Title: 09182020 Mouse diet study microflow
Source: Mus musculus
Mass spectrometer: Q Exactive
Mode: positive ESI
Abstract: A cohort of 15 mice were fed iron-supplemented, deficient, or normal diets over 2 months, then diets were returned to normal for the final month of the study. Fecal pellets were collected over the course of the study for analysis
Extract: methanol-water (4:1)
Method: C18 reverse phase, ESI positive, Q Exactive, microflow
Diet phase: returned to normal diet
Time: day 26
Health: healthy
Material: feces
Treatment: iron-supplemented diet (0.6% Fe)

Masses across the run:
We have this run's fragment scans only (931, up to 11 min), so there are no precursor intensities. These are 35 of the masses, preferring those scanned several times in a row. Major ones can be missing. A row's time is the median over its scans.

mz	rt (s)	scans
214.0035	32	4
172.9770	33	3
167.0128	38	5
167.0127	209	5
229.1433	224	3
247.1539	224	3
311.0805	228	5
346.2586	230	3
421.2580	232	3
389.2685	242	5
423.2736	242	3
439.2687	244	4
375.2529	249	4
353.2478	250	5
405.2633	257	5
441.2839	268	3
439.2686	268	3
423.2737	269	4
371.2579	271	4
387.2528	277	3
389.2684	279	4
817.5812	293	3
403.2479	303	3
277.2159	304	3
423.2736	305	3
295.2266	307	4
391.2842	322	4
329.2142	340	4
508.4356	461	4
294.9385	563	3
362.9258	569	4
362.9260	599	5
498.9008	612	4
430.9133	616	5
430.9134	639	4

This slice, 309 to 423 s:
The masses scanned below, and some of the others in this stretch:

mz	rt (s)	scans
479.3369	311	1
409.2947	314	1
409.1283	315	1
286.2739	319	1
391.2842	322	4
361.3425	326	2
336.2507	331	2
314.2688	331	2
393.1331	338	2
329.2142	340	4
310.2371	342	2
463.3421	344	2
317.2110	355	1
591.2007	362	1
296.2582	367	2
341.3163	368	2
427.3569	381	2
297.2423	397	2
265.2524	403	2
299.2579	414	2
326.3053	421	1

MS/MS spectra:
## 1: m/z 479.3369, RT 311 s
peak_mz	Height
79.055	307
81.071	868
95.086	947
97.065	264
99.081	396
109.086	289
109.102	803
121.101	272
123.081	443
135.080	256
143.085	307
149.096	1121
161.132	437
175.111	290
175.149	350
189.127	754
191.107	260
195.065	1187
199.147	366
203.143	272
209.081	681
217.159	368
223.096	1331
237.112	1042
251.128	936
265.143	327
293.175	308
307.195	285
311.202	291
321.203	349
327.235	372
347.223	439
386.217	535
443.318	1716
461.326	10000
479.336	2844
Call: Assigned product ions: 461.326 C28H45O5+, 251.128 C14H19O4+, 237.112 C13H17O4+, 195.065 C10H11O4+, 149.096 C10H13O+, 95.086 C7H11+. Ion formula C28H47O6+; adduct and structure open.

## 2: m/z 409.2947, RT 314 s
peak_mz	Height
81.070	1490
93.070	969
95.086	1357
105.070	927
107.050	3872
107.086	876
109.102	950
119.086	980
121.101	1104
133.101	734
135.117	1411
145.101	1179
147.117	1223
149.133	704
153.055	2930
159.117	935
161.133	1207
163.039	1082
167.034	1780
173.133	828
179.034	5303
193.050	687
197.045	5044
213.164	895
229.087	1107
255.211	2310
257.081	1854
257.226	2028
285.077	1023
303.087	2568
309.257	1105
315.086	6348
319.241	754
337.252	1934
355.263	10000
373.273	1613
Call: Assigned ions: 197.045 C9H9O5+, 179.034 C9H7O4+, 153.055 C8H9O3+, 107.050 C7H7O+. C24H41O5+; most likely C24H40O5 as [M+H]+. No structure assigned. Likely class: Steroids and steroid derivatives.

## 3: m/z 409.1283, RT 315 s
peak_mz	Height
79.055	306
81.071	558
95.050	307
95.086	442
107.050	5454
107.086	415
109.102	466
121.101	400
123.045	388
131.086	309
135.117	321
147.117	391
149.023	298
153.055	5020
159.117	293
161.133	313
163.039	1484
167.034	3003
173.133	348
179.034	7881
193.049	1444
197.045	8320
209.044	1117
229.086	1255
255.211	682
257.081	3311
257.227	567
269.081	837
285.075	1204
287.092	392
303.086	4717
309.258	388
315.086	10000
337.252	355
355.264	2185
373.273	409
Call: Fragments: 315.086 C17H15O6+, 303.086 C16H15O6+, 197.045 C9H9O5+, 179.034 C9H7O4+, 153.055 C8H9O3+, 107.050 C7H7O+. C23H21O7+; most likely C23H20O7 as [M+H]+. No structure assigned. Likely class: Diarylheptanoids.

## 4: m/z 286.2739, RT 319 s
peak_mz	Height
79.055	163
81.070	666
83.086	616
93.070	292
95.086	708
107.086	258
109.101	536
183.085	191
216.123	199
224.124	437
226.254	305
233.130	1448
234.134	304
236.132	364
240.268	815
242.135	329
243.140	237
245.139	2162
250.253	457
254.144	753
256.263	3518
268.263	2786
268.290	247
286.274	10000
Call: Precursor loses H2O to 268.263, CH2O to 256.263, 2 H2O to 250.253, CH2O2 to 240.268. Fragments: 268.263 C17H34NO+, 256.263 C16H34NO+, 109.101 C8H13+, 95.086 C7H11+, 83.086 C6H11+, 81.070 C6H9+. C17H36NO2+; most likely C17H35NO2 as [M+H]+. No structure assigned.
Chance of each structure for C17H35NO2 [M+H]+: 3-dehydro-15-methylhexadecasphinganine, CC(C)CCCCCCCCCCCC(=O)C(N)CO, p=0.15; 2-amino-1-hydroxyheptadecan-3-one, CCCCCCCCCCCCCCC(=O)C(N)CO, p=0.07; not listed, p=0.78

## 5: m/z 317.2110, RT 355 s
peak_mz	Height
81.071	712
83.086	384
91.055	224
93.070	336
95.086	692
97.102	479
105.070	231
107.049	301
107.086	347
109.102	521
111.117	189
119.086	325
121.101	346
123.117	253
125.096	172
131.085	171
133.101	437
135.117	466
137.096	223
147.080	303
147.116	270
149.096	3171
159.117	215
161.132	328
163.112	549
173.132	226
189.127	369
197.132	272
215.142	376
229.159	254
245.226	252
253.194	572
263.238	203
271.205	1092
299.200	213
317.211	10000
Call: Fragments: 271.205 C19H27O+, 149.096 C10H13O+. C20H29O3+; most likely C20H28O3 as [M+H]+. No structure assigned. Likely class: Prenol lipids.
Chance of each structure for C20H28O3 [M+H]+: CC(C)C1C=CC2=C(CCC3C(C)(C(=O)O)CCCC23C)C1=O, p=0.44; C=CC1(C)CC2CCC3C(C)(C(=O)O)CCCC3(C)C2=CC1=O, p=0.13; CC(C)C1=CC2=CCC3C(C)(C(=O)O)CCCC3(C)C2CC1=O, p=0.11; C=C1C(=O)C23CCC1CC2C1(C)CCCC(C)(C(=O)O)C1CC3, p=0.07; CC1=CC23CCC4C(C)(C(=O)O)CCCC4(C)C2CC1C(=O)C3, p=0.04; not listed, p=0.21

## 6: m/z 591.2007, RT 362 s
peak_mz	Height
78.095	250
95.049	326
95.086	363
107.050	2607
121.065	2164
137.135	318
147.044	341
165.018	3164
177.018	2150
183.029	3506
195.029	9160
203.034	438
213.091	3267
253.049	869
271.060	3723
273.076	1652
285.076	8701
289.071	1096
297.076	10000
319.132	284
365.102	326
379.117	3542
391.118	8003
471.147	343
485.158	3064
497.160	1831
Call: Assigned product ions: 297.076 C17H13O5+, 285.076 C16H13O5+, 195.029 C9H7O5+. C36H31O8+; most likely C36H30O8 as [M+H]+. No structure assigned. Likely class: Diarylheptanoids.

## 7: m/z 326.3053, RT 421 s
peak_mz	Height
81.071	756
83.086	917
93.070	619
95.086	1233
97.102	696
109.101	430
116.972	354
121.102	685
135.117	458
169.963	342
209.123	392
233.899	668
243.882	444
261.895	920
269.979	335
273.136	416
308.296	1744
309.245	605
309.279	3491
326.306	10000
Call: Assigned ions: 309.279 C20H37O2+, 308.296 C20H38NO+, 97.102 C7H13+, 95.086 C7H11+, 83.086 C6H11+, 81.071 C6H9+. [M+H]+ of NAE 18:1, C20H39NO2.

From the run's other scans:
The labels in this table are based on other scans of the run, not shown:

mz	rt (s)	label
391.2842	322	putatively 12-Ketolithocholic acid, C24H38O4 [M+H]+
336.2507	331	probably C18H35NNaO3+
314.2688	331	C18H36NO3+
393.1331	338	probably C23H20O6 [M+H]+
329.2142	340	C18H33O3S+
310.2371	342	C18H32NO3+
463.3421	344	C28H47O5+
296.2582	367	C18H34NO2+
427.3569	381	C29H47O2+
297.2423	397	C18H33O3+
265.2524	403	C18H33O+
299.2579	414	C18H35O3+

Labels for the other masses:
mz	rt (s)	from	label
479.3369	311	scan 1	C28H47O6+
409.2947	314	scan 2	probably C24H40O5 [M+H]+
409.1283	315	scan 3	probably C23H20O7 [M+H]+
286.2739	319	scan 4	probably C17H35NO2 [M+H]+
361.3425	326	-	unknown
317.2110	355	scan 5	probably C20H28O3 [M+H]+
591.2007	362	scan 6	probably C36H30O8 [M+H]+
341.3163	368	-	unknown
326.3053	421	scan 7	NAE 18:1, C20H39NO2 [M+H]+